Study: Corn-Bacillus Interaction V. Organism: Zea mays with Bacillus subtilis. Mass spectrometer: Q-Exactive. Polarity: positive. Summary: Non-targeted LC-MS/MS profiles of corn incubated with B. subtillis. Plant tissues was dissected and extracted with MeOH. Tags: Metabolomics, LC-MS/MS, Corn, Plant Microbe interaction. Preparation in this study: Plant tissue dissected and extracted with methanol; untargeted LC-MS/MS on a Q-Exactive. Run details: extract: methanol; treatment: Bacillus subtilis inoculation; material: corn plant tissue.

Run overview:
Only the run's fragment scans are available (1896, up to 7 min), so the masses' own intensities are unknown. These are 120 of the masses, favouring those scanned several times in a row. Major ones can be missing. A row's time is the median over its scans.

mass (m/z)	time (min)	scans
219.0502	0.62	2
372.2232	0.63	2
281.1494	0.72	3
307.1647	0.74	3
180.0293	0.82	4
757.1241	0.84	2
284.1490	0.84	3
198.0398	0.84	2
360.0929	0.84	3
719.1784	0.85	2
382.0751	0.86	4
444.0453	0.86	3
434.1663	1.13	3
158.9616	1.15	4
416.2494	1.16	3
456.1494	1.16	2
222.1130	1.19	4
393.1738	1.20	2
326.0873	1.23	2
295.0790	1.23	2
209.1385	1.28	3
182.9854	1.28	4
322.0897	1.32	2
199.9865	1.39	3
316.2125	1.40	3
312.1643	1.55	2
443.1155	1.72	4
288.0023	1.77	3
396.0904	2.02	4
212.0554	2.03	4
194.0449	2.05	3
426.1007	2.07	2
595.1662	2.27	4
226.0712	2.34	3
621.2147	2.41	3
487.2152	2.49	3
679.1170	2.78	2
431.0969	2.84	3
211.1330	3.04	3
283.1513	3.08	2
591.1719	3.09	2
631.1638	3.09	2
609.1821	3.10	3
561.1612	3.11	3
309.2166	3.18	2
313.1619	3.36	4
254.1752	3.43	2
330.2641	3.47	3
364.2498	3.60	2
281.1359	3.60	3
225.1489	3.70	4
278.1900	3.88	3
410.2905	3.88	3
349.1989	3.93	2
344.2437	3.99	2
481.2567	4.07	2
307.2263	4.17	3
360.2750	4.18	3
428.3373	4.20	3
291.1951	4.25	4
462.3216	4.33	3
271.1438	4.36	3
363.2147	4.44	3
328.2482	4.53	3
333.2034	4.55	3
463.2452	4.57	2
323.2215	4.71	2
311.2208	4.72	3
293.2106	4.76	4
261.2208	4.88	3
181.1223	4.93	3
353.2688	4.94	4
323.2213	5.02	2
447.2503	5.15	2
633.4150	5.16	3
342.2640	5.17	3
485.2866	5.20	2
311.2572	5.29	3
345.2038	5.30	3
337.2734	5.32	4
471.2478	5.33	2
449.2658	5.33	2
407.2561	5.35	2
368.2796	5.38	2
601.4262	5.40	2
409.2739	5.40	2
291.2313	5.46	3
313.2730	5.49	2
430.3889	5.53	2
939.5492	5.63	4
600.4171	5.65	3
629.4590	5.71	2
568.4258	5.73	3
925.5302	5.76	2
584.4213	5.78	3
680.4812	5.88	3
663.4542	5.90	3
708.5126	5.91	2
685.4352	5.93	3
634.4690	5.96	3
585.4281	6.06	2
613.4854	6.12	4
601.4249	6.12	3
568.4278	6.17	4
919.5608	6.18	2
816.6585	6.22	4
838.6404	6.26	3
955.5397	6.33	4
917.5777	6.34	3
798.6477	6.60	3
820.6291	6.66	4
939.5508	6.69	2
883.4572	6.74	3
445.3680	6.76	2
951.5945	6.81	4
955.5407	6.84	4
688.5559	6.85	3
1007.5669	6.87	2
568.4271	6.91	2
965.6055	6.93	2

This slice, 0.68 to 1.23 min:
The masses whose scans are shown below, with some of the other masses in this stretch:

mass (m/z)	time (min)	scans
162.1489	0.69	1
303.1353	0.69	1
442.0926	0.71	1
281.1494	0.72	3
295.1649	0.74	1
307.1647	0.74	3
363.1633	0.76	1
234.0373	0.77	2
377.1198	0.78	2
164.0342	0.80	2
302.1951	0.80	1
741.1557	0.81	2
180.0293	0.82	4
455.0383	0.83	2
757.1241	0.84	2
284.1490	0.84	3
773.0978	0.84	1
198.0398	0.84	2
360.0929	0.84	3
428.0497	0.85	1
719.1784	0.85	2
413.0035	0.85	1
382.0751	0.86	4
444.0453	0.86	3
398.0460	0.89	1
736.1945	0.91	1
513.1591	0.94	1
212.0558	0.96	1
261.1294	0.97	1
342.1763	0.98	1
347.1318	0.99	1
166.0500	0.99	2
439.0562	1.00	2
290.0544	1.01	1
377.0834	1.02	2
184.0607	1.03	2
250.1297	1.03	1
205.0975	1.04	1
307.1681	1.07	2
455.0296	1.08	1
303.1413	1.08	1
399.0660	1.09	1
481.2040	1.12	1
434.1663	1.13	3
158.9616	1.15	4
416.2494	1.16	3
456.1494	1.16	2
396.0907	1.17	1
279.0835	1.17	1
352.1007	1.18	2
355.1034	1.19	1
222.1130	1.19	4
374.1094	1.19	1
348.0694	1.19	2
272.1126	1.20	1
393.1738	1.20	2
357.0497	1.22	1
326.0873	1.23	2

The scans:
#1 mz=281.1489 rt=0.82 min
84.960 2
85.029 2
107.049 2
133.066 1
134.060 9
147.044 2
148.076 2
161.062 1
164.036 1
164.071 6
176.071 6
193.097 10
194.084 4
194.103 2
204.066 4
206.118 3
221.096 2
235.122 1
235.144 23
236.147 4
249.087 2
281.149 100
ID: Best ion formula, uncertain: C14H21N2O4+. Confidence 0.65.
Assigned peaks:
- 85.029 C4H5O2+
- 107.049 C7H7O+
- 134.060 C8H8NO+
- 147.044 C9H7O2+
- 148.076 C9H10NO+
- 164.071 C9H10NO2+
- 176.071 C10H10NO2+
- 193.097 C10H13N2O2+ (loss of C4H8O2)
- 194.084 C13H10N2+•
- 204.066 C11H10NO3+
- 206.118 C12H16NO2+ (loss of C2H5NO2)
- 235.144 C13H19N2O2+ (loss of CH2O2)
- 281.149 precursor
Structure candidates for C14H20N2O4 [M+H]+, most likely first:
- CC(C)NCC(=O)NC(Cc1ccc(O)cc1)C(=O)O (0.18)
- not listed (0.82)

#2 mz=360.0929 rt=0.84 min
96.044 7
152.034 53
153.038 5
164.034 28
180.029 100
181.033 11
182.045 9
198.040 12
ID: [M+H]+ of C14H17NO10; a weak lead is TRIBOA-glucoside, O=C1C(OC2OC(CO)C(O)C(O)C2O)Oc2cc(O)ccc2N1O or something close to it. Confidence 0.54.
Assigned peaks:
- 96.044 C5H6NO+
- 152.034 C7H6NO3+
- 164.034 C8H6NO3+
- 180.029 C8H6NO4+
- 182.045 C8H8NO4+
- 198.040 C8H8NO5+

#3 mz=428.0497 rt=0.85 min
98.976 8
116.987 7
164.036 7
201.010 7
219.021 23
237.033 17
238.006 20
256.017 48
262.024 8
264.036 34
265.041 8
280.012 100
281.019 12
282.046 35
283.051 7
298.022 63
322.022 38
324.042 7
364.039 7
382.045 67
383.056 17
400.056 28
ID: Reads as metal adduct ion. Confidence 0.63.

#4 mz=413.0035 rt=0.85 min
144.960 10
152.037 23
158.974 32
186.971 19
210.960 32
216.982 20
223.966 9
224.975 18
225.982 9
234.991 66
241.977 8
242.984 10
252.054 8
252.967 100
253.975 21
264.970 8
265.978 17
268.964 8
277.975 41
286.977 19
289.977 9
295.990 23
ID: Reads as inorganic or metal-containing ion. Confidence 0.80.

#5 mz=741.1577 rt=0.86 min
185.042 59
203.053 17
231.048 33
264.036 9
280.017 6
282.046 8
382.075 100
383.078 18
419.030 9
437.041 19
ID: Appears at about the same time as scan 2, and together they fit one molecule, C14H17NO10, as [M+H]+ there and [2M+Na]+ here. The ion is then C28H34N2NaO20+.
Assigned peaks:
- 185.042 C6H10NaO5+
- 203.053 C6H12NaO6+
- 231.048 C7H12NaO7+
- 264.036 C8H10NO9+
- 282.046 C8H12NO10+

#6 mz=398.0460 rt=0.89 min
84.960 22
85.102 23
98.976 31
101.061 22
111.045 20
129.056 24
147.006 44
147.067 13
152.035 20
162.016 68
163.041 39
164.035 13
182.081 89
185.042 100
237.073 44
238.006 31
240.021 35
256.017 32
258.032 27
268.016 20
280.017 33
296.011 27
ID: Comes out with scan 2, and together they fit one molecule, C14H17NO10, as [M+H]+ there and [M+K]+ here. Going by this scan only: Fragments with one fitting formula: 111.045 C6H7O2+, 101.061 C5H9O2+, 85.102 C6H13+. Formula: undetermined. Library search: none.

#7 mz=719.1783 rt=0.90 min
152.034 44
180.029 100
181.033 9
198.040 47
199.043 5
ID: Elutes with scan 2, and the two masses fit one molecule, C14H17NO10, as [M+H]+ there and [2M+H]+ here. That would make the ion C28H35N2O20+.
Assigned peaks:
- 152.034 C7H6NO3+
- 180.029 C8H6NO4+
- 198.040 C8H8NO5+

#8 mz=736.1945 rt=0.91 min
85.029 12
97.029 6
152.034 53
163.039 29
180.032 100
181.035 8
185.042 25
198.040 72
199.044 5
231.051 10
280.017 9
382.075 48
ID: Fragments with one fitting formula: 97.029 C5H5O2+, 85.029 C4H5O2+. Formula: undetermined. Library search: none.

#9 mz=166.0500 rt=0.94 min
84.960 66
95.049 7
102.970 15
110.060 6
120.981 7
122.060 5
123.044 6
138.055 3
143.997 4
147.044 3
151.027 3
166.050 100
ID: Composition C8H8NO3+; not identified further. May be an in-source fragment.

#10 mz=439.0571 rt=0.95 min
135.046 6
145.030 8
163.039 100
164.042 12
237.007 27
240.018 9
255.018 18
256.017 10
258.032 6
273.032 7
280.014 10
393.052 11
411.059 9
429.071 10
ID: Probably not a sample metabolite as such: calcium adduct ion, CaC17H19O11+. A better scan would help confirm this. Confidence 0.63.

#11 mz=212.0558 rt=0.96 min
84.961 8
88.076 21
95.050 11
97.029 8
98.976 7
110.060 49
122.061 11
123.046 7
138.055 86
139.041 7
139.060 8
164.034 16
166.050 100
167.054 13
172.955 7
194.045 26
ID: Likely DIMBOA, COc1ccc2c(c1)OC(O)C(=O)N2O (C9H9NO5, [M+H]+). Confidence 0.77.
Assigned peaks:
- 95.050 C6H7O+
- 97.029 C5H5O2+
- 110.060 C6H8NO+
- 138.055 C7H8NO2+ (loss of C2H2O3)
- 164.034 C8H6NO3+ (loss of CH4O2)
- 166.050 C8H8NO3+ (loss of CH2O2)
- 194.045 C9H8NO4+ (loss of H2O)
Structure candidates for C9H9NO5 [M+H]+, most likely first:
- DIMBOA, COc1ccc2c(c1)OC(O)C(=O)N2O (0.77)
- not listed (0.23)

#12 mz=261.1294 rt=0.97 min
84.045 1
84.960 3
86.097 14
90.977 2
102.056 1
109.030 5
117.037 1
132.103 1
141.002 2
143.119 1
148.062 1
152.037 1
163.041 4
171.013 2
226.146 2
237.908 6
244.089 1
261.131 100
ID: Reads as inorganic or metal-containing ion. A better scan would help confirm this. Confidence 0.73.

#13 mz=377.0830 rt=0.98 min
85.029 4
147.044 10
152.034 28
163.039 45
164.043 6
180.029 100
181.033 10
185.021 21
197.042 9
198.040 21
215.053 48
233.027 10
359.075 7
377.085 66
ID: Best ion formula, uncertain: C16H18NaO9+.

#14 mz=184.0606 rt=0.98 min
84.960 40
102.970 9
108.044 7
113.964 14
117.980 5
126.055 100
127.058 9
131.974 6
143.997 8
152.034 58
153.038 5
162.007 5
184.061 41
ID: C8H10NO4+; most likely C8H9NO4 as [M+H]+. No structure assigned. Confidence 0.87.
Assigned peaks:
- 108.044 C6H6NO+ (loss of C2H4O3)
- 126.055 C6H8NO2+ (loss of C2H2O2)
- 152.034 C7H6NO3+ (loss of CH4O)
- 184.061 precursor

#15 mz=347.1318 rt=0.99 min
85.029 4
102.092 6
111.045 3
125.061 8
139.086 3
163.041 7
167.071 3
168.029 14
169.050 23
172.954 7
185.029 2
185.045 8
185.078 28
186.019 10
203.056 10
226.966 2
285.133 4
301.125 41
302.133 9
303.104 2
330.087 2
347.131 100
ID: C13H24NaO9+; most likely C13H24O9 as [M+Na]+. No structure assigned. A better scan would help confirm this. Confidence 0.92.
Assigned peaks:
- 85.029 C4H5O2+
- 111.045 C6H7O2+
- 167.071 C9H11O3+
- 169.050 C8H9O4+
- 185.029 C4H9O8+
- 185.045 C8H9O5+
- 185.078 C7H14NaO4+
- 203.056 C8H11O6+
- 301.125 C12H22NaO7+ (loss of CH2O2)
- 303.104 C11H20NaO8+ (loss of C2H4O)
- 347.131 precursor

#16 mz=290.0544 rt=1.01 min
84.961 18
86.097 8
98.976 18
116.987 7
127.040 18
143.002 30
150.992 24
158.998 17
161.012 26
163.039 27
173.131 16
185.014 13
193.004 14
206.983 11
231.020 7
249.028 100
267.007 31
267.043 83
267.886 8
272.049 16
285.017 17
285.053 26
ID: Probably not a sample metabolite as such: calcium adduct ion, CaC10H15N2O4Na+. Confidence 0.55.

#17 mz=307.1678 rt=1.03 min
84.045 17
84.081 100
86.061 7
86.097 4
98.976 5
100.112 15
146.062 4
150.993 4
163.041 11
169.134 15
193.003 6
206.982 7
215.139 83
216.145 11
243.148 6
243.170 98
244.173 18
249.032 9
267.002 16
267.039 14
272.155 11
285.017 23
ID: Fragments with one fitting formula: 100.112 C6H14N+, 86.061 C4H8NO+, 84.081 C5H10N+, 84.045 C4H6NO+. Often a marker: 84.081 (lysine or pipecolate immonium), 84.045 (glutamate or glutamine fragment); isomers are possible. Candidate ion formulas, none certain: C13H27N2O4S+ 0.22. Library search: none.

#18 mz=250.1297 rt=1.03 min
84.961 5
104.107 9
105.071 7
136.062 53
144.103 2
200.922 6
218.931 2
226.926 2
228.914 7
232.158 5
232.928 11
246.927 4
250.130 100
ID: Fragments with one fitting formula: 104.107 C5H14NO+. Often a marker: 104.107 (choline); isomers are possible. Formula: undetermined. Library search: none.

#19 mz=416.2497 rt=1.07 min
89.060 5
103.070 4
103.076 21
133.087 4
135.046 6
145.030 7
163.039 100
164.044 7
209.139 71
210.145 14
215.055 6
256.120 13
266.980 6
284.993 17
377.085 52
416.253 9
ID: Best ion formula, uncertain: C17H38NO10+. The call may need more than this one scan. Confidence 0.66.
Assigned peaks:
- 89.060 C4H9O2+
- 133.087 C6H13O3+
- 163.039 C9H7O3+
- 209.139 C9H21O5+
- 215.055 C9H11O6+
- 416.253 precursor
Structure candidates for C17H34O10 [M+NH4]+, most likely first:
- COC(=O)COCCOCCOCCOCCOCCOCCOCCO (0.27)
- O=C(O)CCOCCOCCOCCOCCOCCOCCOCCO (0.03)
- not listed (0.70)

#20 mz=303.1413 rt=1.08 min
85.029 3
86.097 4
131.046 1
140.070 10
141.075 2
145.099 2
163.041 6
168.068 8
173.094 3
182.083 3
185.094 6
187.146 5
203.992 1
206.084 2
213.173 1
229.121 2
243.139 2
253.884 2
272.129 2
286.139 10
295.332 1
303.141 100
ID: Fragments with one fitting formula: 86.097 C5H12N+, 85.029 C4H5O2+. Often a marker: 86.097 (leucine or isoleucine immonium); isomers are possible. Formula: undetermined. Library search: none.

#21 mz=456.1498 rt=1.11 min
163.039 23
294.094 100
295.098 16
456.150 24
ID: C18H27NNaO11+; most likely C18H27NO11 as [M+Na]+. No structure assigned. Another ion of the same compound would help confirm this. Confidence 0.87.
Assigned peaks:
- 163.039 C9H7O3+
- 294.094 C12H17NNaO6+
- 456.150 precursor

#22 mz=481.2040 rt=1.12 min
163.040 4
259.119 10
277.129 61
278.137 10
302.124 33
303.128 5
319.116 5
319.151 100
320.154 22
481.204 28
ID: Best ion formula, uncertain: C19H33N2O12+. A better scan would help confirm this. Confidence 0.64.
Assigned peaks:
- 259.119 C12H19O6+
- 277.129 C12H21O7+
- 302.124 C13H20NO7+
- 319.116 C17H19O6+
- 319.151 C13H23N2O7+
- 481.204 precursor

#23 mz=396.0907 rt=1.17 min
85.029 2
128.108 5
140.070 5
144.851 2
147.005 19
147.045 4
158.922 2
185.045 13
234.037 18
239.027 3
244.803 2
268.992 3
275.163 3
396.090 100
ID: Best ion formula, uncertain: C15H19NNaO10+. A better scan would help confirm this. Confidence 0.83.
Assigned peaks:
- 85.029 C4H5O2+
- 128.108 C7H14NO+
- 140.070 C7H10NO2+
- 147.005 C6H4NaO3+
- 185.045 C8H9O5+
- 234.037 C9H9NNaO5+
- 396.090 precursor
Structure candidates for C15H19NO10 [M+Na]+, most likely first:
- DIMBOA + O-Hex, COc1ccc2c(c1)OC(OC1OC(CO)C(O)C(O)C1O)C(=O)N2O (0.19)
- not listed (0.81)

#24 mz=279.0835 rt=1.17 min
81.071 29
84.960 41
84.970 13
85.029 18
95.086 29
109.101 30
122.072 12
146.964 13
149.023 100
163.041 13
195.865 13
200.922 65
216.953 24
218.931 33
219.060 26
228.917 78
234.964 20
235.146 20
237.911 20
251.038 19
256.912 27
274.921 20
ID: Fragments with one fitting formula: 109.101 C8H13+, 95.086 C7H11+, 85.029 C4H5O2+, 81.071 C6H9+. Formula: undetermined. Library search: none.

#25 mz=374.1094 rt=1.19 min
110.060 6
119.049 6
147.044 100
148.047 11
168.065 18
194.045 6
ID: [M+H]+ of C15H19NO10; a weak lead is DIMBOA + O-Hex, COc1ccc2c(c1)OC(OC1OC(CO)C(O)C(O)C1O)C(=O)N2O or something close to it. A better scan would help confirm this. Confidence 0.61.
Assigned peaks:
- 110.060 C6H8NO+
- 119.049 C8H7O+
- 147.044 C9H7O2+
- 168.065 C8H10NO3+
- 194.045 C9H8NO4+

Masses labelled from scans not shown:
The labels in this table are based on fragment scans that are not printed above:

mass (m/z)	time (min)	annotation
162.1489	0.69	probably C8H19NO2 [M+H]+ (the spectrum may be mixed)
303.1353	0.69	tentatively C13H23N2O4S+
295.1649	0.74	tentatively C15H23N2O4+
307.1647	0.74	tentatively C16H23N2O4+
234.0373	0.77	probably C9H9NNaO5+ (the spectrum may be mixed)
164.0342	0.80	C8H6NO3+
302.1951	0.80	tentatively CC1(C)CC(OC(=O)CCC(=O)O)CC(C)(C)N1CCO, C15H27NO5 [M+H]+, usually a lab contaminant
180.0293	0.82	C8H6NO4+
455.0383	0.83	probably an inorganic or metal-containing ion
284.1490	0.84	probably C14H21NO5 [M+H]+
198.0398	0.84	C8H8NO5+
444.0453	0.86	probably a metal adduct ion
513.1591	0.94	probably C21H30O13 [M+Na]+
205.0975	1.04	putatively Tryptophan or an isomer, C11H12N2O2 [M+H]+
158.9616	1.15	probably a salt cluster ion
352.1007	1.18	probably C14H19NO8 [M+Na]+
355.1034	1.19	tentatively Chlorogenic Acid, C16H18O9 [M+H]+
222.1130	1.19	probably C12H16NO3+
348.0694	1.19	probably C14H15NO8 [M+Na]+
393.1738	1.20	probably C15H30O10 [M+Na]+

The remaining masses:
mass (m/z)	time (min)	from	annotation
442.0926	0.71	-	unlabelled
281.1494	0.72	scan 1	tentatively C14H21N2O4+
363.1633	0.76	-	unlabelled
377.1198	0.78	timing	probably [M+NH4]+ of the molecule that gives 360.0929 (tentatively TRIBOA-glucoside or an isomer)
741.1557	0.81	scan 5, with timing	probably [2M+Na]+ of the molecule that gives 360.0929 (tentatively TRIBOA-glucoside or an isomer)
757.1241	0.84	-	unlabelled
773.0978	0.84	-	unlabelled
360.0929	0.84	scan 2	tentatively TRIBOA-glucoside or an isomer, C14H17NO10 [M+H]+
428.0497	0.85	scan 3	probably a metal adduct ion
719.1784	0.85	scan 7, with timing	probably [2M+H]+ of the molecule that gives 360.0929 (tentatively TRIBOA-glucoside or an isomer)
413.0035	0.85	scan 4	probably an inorganic or metal-containing ion
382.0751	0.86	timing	probably [M+Na]+ of the molecule that gives 360.0929 (tentatively TRIBOA-glucoside or an isomer)
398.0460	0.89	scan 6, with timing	probably [M+K]+ of the molecule that gives 360.0929 (tentatively TRIBOA-glucoside or an isomer)
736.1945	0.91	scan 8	unlabelled
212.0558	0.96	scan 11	likely DIMBOA, C9H9NO5 [M+H]+
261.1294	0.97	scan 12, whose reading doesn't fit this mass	unlabelled
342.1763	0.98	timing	probably [M+NH4]+ of the molecule that gives 347.1318 (C13H24O9)
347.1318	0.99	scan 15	probably C13H24O9 [M+Na]+
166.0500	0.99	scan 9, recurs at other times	probably C8H8NO3+ (perhaps background, or a peak's tail)
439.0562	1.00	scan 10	probably a calcium adduct ion
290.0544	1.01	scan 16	probably a calcium adduct ion
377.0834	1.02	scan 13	tentatively C16H18NaO9+
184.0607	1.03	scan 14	probably C8H9NO4 [M+H]+
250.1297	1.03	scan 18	unlabelled
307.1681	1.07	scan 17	unlabelled
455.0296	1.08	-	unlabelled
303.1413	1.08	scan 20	unlabelled
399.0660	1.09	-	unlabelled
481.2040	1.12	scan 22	tentatively C19H33N2O12+
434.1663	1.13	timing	probably [M+H]+ of the molecule that gives 456.1494 (C18H27NO11)
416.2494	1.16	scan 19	tentatively C17H38NO10+
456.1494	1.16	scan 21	probably C18H27NO11 [M+Na]+
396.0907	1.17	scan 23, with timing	probably [M+Na]+ of the molecule that gives 374.1094 (tentatively DIMBOA + O-Hex or an isomer)
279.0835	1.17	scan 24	unlabelled
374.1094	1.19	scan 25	tentatively DIMBOA + O-Hex or an isomer, C15H19NO10 [M+H]+
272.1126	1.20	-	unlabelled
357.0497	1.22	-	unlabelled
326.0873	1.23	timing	probably [M+H]+ of the molecule that gives 348.0694 (C14H15NO8)

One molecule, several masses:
- At 0.84 min, 6 masses probably come from one molecule, tentatively TRIBOA-glucoside or an isomer (C14H17NO10): 360.0929 [M+H]+, 382.0751 [M+Na]+, 377.1198 [M+NH4]+, 398.0460 [M+K]+, 719.1784 [2M+H]+ and 741.1557 [2M+Na]+.
- At 0.99 min, 2 masses probably come from one molecule, C13H24O9: 347.1318 [M+Na]+ and 342.1763 [M+NH4]+.
- At 1.16 min, 2 masses probably come from one molecule, C18H27NO11: 456.1494 [M+Na]+ and 434.1663 [M+H]+.
- At 1.19 min, 2 masses probably come from one molecule, tentatively DIMBOA + O-Hex or an isomer (C15H19NO10): 374.1094 [M+H]+ and 396.0907 [M+Na]+.
- At 1.19 min, 2 masses probably come from one molecule, C14H15NO8: 348.0694 [M+Na]+ and 326.0873 [M+H]+.